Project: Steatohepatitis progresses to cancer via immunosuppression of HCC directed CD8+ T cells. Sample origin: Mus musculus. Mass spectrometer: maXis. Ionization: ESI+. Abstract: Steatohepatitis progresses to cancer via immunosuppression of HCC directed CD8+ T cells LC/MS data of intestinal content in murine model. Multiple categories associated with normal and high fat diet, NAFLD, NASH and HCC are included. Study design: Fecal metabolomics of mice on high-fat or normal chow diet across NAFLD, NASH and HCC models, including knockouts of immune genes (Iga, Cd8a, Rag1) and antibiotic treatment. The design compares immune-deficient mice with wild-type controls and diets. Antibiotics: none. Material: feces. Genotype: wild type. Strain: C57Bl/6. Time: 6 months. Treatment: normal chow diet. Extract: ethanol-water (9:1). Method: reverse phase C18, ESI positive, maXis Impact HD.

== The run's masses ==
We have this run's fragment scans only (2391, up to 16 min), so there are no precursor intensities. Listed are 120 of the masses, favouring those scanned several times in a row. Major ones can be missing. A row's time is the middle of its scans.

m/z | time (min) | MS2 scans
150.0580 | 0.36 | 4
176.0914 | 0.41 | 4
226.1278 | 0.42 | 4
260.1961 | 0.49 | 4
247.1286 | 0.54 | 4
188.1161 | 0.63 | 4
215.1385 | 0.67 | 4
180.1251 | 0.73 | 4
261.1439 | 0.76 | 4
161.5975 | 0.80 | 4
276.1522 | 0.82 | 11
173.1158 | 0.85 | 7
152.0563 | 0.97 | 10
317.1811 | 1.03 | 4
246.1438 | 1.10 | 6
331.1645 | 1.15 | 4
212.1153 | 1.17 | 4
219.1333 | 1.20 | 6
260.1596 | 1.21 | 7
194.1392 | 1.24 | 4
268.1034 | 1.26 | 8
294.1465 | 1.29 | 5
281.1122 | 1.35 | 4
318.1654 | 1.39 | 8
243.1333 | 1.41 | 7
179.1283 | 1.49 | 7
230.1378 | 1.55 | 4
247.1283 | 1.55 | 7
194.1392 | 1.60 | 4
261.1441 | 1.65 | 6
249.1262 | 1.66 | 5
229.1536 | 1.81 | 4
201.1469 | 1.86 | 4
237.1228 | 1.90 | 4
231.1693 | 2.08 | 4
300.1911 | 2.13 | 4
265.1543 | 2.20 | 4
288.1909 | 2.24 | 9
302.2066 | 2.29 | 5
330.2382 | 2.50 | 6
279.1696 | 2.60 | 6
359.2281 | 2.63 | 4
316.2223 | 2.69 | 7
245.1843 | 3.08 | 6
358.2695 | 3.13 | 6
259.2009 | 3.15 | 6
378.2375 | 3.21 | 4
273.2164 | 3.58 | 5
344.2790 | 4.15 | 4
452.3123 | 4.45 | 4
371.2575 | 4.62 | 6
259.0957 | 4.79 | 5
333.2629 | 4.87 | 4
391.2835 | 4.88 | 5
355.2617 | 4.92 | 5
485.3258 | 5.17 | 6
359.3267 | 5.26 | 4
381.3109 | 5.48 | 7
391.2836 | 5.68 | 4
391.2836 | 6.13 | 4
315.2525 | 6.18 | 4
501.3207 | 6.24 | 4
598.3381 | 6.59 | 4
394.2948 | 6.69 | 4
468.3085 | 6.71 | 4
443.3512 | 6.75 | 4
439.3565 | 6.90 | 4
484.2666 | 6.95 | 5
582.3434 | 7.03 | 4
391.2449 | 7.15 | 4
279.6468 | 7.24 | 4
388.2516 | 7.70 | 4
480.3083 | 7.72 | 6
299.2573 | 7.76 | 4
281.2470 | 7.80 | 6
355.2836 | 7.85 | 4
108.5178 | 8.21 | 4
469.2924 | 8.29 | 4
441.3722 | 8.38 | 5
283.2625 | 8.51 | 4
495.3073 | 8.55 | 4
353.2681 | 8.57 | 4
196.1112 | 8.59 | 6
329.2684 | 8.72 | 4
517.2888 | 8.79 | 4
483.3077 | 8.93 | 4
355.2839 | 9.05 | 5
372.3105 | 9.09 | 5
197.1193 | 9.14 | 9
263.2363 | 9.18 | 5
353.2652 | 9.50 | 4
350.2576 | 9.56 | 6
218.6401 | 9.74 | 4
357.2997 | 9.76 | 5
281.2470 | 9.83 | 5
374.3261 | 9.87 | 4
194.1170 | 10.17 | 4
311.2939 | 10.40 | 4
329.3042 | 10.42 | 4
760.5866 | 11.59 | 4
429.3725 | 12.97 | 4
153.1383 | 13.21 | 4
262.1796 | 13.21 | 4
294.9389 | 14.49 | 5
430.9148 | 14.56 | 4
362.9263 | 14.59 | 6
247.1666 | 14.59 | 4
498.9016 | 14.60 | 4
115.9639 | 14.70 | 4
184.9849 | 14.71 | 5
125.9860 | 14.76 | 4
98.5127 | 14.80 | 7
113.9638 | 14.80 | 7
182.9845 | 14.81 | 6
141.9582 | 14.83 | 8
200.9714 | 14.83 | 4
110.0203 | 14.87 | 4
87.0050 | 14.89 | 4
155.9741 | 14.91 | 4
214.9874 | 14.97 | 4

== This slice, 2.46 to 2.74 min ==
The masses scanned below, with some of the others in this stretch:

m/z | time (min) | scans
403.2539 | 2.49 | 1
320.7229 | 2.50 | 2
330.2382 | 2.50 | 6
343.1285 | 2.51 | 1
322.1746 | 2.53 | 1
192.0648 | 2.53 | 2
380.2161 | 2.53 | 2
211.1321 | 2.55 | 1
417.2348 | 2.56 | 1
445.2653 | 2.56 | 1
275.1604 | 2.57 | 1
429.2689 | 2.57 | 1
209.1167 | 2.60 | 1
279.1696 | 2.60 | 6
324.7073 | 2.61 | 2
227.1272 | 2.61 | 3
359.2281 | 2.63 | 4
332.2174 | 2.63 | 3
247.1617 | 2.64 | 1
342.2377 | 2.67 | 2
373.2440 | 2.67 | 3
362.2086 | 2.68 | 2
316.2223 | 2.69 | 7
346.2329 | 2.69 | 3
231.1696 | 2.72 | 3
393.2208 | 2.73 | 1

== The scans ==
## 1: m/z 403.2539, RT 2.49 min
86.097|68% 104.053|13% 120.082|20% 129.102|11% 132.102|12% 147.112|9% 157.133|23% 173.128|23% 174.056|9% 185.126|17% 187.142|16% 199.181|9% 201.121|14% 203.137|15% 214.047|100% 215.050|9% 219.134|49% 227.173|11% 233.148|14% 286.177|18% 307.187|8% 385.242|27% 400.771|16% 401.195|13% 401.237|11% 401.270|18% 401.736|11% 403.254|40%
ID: Best ion formula, uncertain: C18H35N4O6+. Another ion of the same compound would help confirm this. Estimated probability 0.80.
Assigned peaks:
m/z 129.102 C6H13N2O+
m/z 132.102 C6H14NO2+
m/z 147.112 C6H15N2O2+
m/z 157.133 C8H17N2O+
m/z 173.128 C8H17N2O2+
m/z 199.181 C11H23N2O+
m/z 219.134 C9H19N2O4+
m/z 233.148 C10H21N2O4+
m/z 307.187 C13H27N2O6+ (C5H8N2 lost)
m/z 385.242 C18H33N4O5+ (H2O lost)
m/z 403.254 C18H35N4O6+ (precursor)

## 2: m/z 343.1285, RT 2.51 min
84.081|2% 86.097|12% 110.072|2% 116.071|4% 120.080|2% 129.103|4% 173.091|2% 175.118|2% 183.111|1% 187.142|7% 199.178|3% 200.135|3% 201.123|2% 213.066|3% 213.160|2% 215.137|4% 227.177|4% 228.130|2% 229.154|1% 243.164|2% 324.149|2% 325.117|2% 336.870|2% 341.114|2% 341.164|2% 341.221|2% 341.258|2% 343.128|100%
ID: Precursor loses H2O to 325.117. By mass alone: 173.091 C7H13N2O3+, 120.080 C8H10N+, 116.071 C5H10NO2+, 86.097 C5H12N+, 84.081 C5H10N+. Possible markers: 86.097 (leucine or isoleucine immonium), 84.081 (lysine or pipecolate immonium).

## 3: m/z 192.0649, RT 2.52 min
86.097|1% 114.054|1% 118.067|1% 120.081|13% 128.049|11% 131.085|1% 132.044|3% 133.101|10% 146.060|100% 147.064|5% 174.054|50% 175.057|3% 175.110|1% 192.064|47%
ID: [M+H]+ of C10H9NO3, probably (2-oxo-2,3-dihydro-1H-indol-3-yl)acetic acid, O=C(O)CC1C(O)=Nc2ccccc21. Estimated probability 0.78. Likely class: Indoles and derivatives.
Candidates for C10H9NO3 [M+H]+, with the chance of each:
(2-oxo-2,3-dihydro-1H-indol-3-yl)acetic acid, O=C(O)CC1C(O)=Nc2ccccc21: 0.78
4-hydroxy-1,2-dihydroquinoline-2-carboxylic acid, O=C(O)C1C=C(O)c2ccccc2N1: 0.03
not listed: 0.19
Assigned peaks:
m/z 120.081 C8H10N+ (C2O3 lost)
m/z 128.049 C9H6N+ (CH2O2 + H2O lost)
m/z 146.060 C9H8NO+ (CH2O2 lost)
m/z 174.054 C10H8NO2+ (H2O lost)
m/z 192.064 C10H10NO3+ (precursor)

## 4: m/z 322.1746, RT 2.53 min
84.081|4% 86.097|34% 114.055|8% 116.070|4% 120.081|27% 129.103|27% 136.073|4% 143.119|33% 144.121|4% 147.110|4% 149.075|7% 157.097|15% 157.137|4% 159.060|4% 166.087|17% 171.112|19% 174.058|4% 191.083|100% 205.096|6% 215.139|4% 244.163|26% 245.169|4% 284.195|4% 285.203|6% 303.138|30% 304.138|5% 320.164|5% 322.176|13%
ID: C16H24N3O4+; most likely C16H23N3O4 as [M+H]+. No structure assigned. Estimated probability 0.86.
Assigned peaks:
m/z 86.097 C5H12N+
m/z 114.055 C5H8NO2+
m/z 116.070 C5H10NO2+
m/z 120.081 C8H10N+
m/z 129.103 C6H13N2O+
m/z 143.119 C7H15N2O+
m/z 157.097 C7H13N2O2+
m/z 166.087 C9H12NO2+
m/z 171.112 C8H15N2O2+
m/z 205.096 C11H13N2O2+
m/z 322.176 C16H24N3O4+ (precursor)

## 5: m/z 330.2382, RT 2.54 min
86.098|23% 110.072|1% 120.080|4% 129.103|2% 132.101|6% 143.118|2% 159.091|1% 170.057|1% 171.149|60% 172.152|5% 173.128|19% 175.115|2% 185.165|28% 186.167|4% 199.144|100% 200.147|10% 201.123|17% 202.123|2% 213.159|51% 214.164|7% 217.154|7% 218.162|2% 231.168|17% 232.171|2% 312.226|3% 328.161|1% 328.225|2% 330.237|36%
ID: C16H32N3O4+; most likely C16H31N3O4 as [M+H]+. No structure assigned. Estimated probability 0.98.
Candidates for C16H31N3O4 [M+H]+, with the chance of each:
Leu-Val-Val, CC(C)CC(N)C(=O)NC(C(=O)NC(C(=O)O)C(C)C)C(C)C: 0.08
Ile-Val-Val, CCC(C)C(N)C(=O)NC(C(=O)NC(C(=O)O)C(C)C)C(C)C: 0.04
not listed: 0.88
Assigned peaks:
m/z 132.101 C6H14NO2+
m/z 171.149 C9H19N2O+
m/z 173.128 C8H17N2O2+
m/z 185.165 C10H21N2O+
m/z 199.144 C10H19N2O2+
m/z 201.123 C9H17N2O3+
m/z 213.159 C11H21N2O2+
m/z 217.154 C10H21N2O3+
m/z 330.237 C16H32N3O4+ (precursor)

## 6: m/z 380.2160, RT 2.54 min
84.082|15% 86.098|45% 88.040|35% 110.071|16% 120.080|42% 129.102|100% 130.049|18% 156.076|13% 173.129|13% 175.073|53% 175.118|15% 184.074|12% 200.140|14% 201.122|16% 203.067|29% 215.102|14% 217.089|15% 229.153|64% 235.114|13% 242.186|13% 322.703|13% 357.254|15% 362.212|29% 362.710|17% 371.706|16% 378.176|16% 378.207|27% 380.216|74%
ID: Best ion formula, uncertain: C19H30N3O5+. A better scan would help confirm this. Estimated probability 0.64.
Assigned peaks:
m/z 88.040 C3H6NO2+
m/z 110.071 C5H8N3+
m/z 120.080 C8H10N+
m/z 129.102 C6H13N2O+
m/z 130.049 C5H8NO3+
m/z 156.076 C6H10N3O2+
m/z 173.129 C8H17N2O2+
m/z 175.073 C9H9N3O+•
m/z 201.122 C9H17N2O3+
m/z 203.067 C7H11N2O5+
m/z 215.102 C9H15N2O4+
m/z 217.089 C16H11N+•
m/z 229.153 C11H21N2O3+
m/z 242.186 C12H24N3O2+
m/z 380.216 C19H30N3O5+ (precursor)

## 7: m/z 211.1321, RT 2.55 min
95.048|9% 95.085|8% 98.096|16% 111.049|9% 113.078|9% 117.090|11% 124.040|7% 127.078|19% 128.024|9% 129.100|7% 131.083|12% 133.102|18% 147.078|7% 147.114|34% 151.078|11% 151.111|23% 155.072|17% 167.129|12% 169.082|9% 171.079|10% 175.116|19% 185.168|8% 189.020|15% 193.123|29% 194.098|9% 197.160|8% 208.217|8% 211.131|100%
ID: Composition C12H19O3+; not identified further.

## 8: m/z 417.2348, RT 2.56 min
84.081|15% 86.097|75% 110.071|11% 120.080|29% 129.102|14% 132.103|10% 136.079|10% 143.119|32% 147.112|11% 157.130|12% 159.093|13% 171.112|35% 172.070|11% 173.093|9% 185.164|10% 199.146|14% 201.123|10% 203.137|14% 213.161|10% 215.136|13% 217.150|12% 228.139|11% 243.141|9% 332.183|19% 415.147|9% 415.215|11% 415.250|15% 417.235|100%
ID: By mass alone: 147.112 C6H15N2O2+, 143.119 C7H15N2O+, 132.103 C6H14NO2+, 120.080 C8H10N+, 86.097 C5H12N+, 84.081 C5H10N+. Possible markers: 120.080 (phenylalanine immonium), 86.097 (leucine or isoleucine immonium), 84.081 (lysine or pipecolate immonium).

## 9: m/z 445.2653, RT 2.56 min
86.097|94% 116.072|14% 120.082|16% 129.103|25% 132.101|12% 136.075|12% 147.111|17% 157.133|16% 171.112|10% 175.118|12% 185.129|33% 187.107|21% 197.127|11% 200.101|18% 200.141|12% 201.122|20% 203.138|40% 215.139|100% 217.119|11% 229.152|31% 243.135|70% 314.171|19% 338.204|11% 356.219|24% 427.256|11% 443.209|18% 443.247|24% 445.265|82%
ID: C20H37N4O7+; most likely C20H36N4O7 as [M+H]+. No structure assigned. Estimated probability 0.86.
Assigned peaks:
m/z 86.097 C5H12N+
m/z 129.103 C6H13N2O+
m/z 132.101 C6H14NO2+
m/z 136.075 C8H10NO+
m/z 157.133 C8H17N2O+
m/z 171.112 C8H15N2O2+
m/z 175.118 C6H15N4O2+
m/z 185.129 C9H17N2O2+
m/z 187.107 C8H15N2O3+
m/z 197.127 C10H17N2O2+
m/z 201.122 C9H17N2O3+
m/z 203.138 C9H19N2O3+
m/z 215.139 C10H19N2O3+
m/z 217.119 C9H17N2O4+
m/z 243.135 C11H19N2O4+
m/z 314.171 C14H24N3O5+
m/z 356.219 C17H30N3O5+ (C3H7NO2 lost)
m/z 427.256 C20H35N4O6+ (H2O lost)
m/z 445.265 C20H37N4O7+ (precursor)

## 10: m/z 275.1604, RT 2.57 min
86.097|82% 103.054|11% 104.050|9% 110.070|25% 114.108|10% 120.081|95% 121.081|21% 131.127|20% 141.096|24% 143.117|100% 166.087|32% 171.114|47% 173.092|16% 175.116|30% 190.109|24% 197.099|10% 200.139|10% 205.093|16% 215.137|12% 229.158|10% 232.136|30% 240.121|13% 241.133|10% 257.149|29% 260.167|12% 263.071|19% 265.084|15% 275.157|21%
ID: Precursor loses H2O to 257.149. Tentative formulas, best first: C12H23N2O5+, score 0.80. The first would be C12H22N2O5 as [M+H]+. If C12H23N2O5+: assigned ions: 257.149 C12H21N2O4+, 240.121 C12H18NO4+, 173.092 C7H13N2O3+, 166.087 C9H12NO2+, 143.117 C7H15N2O+, 120.081 C8H10N+, 104.050 C7H6N+, 103.054 C8H7+, 86.097 C5H12N+.

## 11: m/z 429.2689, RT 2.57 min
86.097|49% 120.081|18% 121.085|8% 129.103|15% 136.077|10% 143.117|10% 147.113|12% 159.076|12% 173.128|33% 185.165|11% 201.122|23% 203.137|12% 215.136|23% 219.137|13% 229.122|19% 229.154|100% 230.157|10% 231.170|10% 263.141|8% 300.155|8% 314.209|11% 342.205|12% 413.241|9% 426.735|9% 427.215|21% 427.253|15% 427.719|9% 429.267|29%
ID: C20H37N4O6+; most likely C20H36N4O6 as [M+H]+. No structure assigned. Estimated probability 0.74.
Assigned peaks:
m/z 86.097 C5H12N+
m/z 120.081 C8H10N+
m/z 147.113 C6H15N2O2+
m/z 159.076 C6H11N2O3+
m/z 173.128 C8H17N2O2+
m/z 185.165 C10H21N2O+
m/z 201.122 C9H17N2O3+
m/z 219.137 C14H19O2+
m/z 229.122 C15H17O2+
m/z 229.154 C11H21N2O3+
m/z 231.170 C11H23N2O3+
m/z 300.155 C13H22N3O5+
m/z 413.241 C19H33N4O6+ (CH4 lost)
m/z 429.267 C20H37N4O6+ (precursor)

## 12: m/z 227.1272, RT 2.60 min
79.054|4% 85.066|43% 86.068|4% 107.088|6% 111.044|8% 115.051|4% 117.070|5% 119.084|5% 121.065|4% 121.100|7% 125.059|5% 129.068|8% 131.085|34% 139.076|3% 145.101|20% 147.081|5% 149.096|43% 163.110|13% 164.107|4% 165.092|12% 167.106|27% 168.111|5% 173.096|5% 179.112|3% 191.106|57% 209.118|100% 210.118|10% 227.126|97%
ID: Tentative: 12-hydroxyjasmonic acid (C12H18O4, [M+H]+), O=C(O)CC1CCC(=O)C1CC=CCCO, or a close isomer.
Assigned peaks:
m/z 79.054 C6H7+
m/z 85.066 C5H9O+
m/z 111.044 C6H7O2+
m/z 125.059 C7H9O2+
m/z 131.085 C10H11+
m/z 145.101 C11H13+
m/z 147.081 C10H11O+
m/z 149.096 C10H13O+ (C2H6O3 lost)
m/z 165.092 C10H13O2+ (C2H6O2 lost)
m/z 167.106 C10H15O2+ (C2H4O2 lost)
m/z 173.096 C12H13O+ (3 H2O lost)
m/z 191.106 C12H15O2+ (2 H2O lost)
m/z 209.118 C12H17O3+ (H2O lost)
m/z 227.126 C12H19O4+ (precursor)

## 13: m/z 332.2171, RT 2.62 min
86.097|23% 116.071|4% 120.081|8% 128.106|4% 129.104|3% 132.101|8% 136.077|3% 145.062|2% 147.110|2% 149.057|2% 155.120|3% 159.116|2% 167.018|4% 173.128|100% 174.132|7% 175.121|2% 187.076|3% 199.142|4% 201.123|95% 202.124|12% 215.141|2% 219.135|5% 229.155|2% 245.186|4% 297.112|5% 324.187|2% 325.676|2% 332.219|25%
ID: C15H30N3O5+; most likely C15H29N3O5 as [M+H]+. No structure assigned. Estimated probability 0.98.
Candidates for C15H29N3O5 [M+H]+, with the chance of each:
Ser-Leu-Leu, CC(C)CC(NC(=O)C(CC(C)C)NC(=O)C(N)CO)C(=O)O: 0.23
Ser-Leu-Ile, CCC(C)C(NC(=O)C(CC(C)C)NC(=O)C(N)CO)C(=O)O: 0.09
Ser-Ile-Leu, CCC(C)C(NC(=O)C(N)CO)C(=O)NC(CC(C)C)C(=O)O: 0.07
Ser-Ile-Ile, CCC(C)C(NC(=O)C(NC(=O)C(N)CO)C(C)CC)C(=O)O: 0.05
not listed: 0.56
Assigned peaks:
m/z 86.097 C5H12N+
m/z 120.081 C8H10N+
m/z 132.101 C6H14NO2+
m/z 173.128 C8H17N2O2+
m/z 201.123 C9H17N2O3+
m/z 332.219 C15H30N3O5+ (precursor)

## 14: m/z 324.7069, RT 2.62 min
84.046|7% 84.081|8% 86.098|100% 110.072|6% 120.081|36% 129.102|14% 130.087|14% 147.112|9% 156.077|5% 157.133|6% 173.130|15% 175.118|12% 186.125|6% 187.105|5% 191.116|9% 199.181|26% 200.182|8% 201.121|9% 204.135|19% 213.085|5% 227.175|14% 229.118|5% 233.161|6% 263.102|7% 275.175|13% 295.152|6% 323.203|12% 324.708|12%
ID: By mass alone: 120.081 C8H10N+, 84.081 C5H10N+. Possible markers: 120.081 (phenylalanine immonium).

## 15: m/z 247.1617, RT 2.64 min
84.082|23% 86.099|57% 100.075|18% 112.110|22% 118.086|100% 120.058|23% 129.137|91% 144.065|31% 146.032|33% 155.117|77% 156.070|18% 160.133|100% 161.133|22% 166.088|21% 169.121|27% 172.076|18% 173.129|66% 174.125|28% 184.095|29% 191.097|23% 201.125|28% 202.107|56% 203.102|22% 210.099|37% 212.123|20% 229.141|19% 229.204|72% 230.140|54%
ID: Not annotated.

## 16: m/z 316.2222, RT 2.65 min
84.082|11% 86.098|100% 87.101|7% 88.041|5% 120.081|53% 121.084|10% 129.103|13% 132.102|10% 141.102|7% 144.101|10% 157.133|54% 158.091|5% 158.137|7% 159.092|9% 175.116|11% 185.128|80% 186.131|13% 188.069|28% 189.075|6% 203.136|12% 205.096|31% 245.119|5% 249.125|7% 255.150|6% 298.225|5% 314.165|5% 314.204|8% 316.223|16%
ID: Composition C15H30N3O4+; not identified further. A better scan would help confirm this.

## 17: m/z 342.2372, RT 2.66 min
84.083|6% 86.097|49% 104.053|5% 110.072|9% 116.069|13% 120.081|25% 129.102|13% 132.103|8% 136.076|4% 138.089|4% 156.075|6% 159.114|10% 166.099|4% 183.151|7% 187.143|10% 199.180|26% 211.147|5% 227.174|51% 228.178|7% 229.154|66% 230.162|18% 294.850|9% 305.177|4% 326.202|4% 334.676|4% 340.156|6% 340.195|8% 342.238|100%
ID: [M+H]+ of C17H31N3O4; probably diprotin A, CCC(C)C(N)C(=O)N1CCCC1C(=O)NC(C(=O)O)C(C)CC or a near isomer. Estimated probability 0.89.
Candidates for C17H31N3O4 [M+H]+, with the chance of each:
diprotin A, CCC(C)C(N)C(=O)N1CCCC1C(=O)NC(C(=O)O)C(C)CC: 0.31
Leu-Pro-Ile, CCC(C)C(NC(=O)C1CCCN1C(=O)C(N)CC(C)C)C(=O)O: 0.06
Ile-Pro-Leu, CCC(C)C(N)C(=O)N1CCCC1C(=O)NC(CC(C)C)C(=O)O: 0.04
Leu-Pro-Leu, CC(C)CC(N)C(=O)N1CCCC1C(=O)NC(CC(C)C)C(=O)O: 0.03
not listed: 0.56
Assigned peaks:
m/z 86.097 C5H12N+
m/z 110.072 C5H8N3+
m/z 116.069 C5H10NO2+
m/z 120.081 C8H10N+
m/z 129.102 C6H13N2O+
m/z 136.076 C8H10NO+
m/z 187.143 C9H19N2O2+
m/z 199.180 C11H23N2O+
m/z 211.147 C16H19+
m/z 227.174 C12H23N2O2+
m/z 229.154 C11H21N2O3+
m/z 342.238 C17H32N3O4+ (precursor)

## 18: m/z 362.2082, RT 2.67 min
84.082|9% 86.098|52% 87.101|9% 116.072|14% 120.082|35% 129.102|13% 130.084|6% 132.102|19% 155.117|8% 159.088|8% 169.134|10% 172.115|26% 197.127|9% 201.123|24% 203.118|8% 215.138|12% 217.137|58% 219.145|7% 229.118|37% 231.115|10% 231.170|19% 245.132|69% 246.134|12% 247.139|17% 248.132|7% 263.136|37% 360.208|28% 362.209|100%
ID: Composition C19H28N3O4+; not identified further. A better scan would help confirm this.

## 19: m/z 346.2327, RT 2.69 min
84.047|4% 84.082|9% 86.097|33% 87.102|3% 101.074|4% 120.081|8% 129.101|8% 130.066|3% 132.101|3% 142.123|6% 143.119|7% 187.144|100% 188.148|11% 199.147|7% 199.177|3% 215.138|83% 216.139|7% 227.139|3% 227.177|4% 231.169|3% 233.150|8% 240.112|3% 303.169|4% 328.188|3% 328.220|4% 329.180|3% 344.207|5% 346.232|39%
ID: Tentatively Ile-Thr-Leu, CCC(C)C(N)C(=O)NC(C(=O)NC(CC(C)C)C(=O)O)C(C)O or a related isomer (C16H31N3O5, [M+H]+). Estimated probability 0.50. Likely class: Polypeptides.
Assigned peaks:
m/z 86.097 C5H12N+
m/z 120.081 C8H10N+
m/z 129.101 C6H13N2O+
m/z 142.123 C8H16NO+
m/z 143.119 C7H15N2O+
m/z 187.144 C9H19N2O2+
m/z 199.147 C15H19+
m/z 215.138 C10H19N2O3+
m/z 233.150 C10H21N2O4+
m/z 346.232 C16H32N3O5+ (precursor)

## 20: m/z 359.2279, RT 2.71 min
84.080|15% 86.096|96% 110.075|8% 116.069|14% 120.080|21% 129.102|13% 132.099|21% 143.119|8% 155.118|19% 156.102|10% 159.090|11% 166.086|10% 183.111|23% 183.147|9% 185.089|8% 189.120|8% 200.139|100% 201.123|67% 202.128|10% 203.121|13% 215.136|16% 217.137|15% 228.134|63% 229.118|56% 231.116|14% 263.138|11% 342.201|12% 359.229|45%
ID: Tentatively Asn-Leu-Ile, CCC(C)C(NC(=O)C(CC(C)C)NC(=O)C(N)CC(N)=O)C(=O)O or a related isomer (C16H30N4O5, [M+H]+). Estimated probability 0.51.
Assigned peaks:
m/z 84.080 C5H10N+
m/z 86.096 C5H12N+
m/z 120.080 C8H10N+
m/z 129.102 C6H13N2O+
m/z 143.119 C7H15N2O+
m/z 155.118 C8H15N2O+
m/z 156.102 C8H14NO2+
m/z 166.086 C9H12NO2+
m/z 200.139 C9H18N3O2+
m/z 201.123 C9H17N2O3+
m/z 228.134 C10H18N3O3+
m/z 229.118 C10H17N2O4+
m/z 263.138 C14H19N2O3+
m/z 342.201 C16H28N3O5+ (NH3 lost)
m/z 359.229 C16H31N4O5+ (precursor)

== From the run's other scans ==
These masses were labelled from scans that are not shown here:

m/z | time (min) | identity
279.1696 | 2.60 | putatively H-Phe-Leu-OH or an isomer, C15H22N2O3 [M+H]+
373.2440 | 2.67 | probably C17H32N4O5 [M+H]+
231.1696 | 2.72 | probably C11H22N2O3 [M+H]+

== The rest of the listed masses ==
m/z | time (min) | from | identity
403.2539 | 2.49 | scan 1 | tentatively C18H35N4O6+
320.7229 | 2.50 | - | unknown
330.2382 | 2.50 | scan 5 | probably C16H31N3O4 [M+H]+
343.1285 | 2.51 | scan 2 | unknown
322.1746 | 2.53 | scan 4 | probably C16H23N3O4 [M+H]+
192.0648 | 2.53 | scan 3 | likely (2-oxo-2,3-dihydro-1H-indol-3-yl)acetic acid, C10H9NO3 [M+H]+
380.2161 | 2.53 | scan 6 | tentatively C19H30N3O5+
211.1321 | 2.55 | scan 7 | probably C12H19O3+
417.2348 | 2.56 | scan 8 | unknown
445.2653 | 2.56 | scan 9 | probably C20H36N4O7 [M+H]+
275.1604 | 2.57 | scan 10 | unknown
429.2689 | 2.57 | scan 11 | probably C20H36N4O6 [M+H]+
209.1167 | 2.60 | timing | probably [M+H-H2O]+ of the molecule that gives 227.1272 (tentatively 12-hydroxyjasmonic acid or an isomer)
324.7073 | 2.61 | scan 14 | unknown
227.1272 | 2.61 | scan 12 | tentatively 12-hydroxyjasmonic acid or an isomer, C12H18O4 [M+H]+
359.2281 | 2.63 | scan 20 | tentatively Asn-Leu-Ile or an isomer, C16H30N4O5 [M+H]+
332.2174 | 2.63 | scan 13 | probably C15H29N3O5 [M+H]+
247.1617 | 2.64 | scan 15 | unknown
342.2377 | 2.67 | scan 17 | likely diprotin A or an isomer, C17H31N3O4 [M+H]+
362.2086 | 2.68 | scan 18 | probably C19H28N3O4+
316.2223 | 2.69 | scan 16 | probably C15H30N3O4+
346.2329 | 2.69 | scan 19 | tentatively Ile-Thr-Leu or an isomer, C16H31N3O5 [M+H]+
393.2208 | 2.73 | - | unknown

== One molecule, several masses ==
- At 2.61 min, 2 masses probably come from one molecule, tentatively 12-hydroxyjasmonic acid or an isomer (C12H18O4): 227.1272 [M+H]+ and 209.1167 [M+H-H2O]+.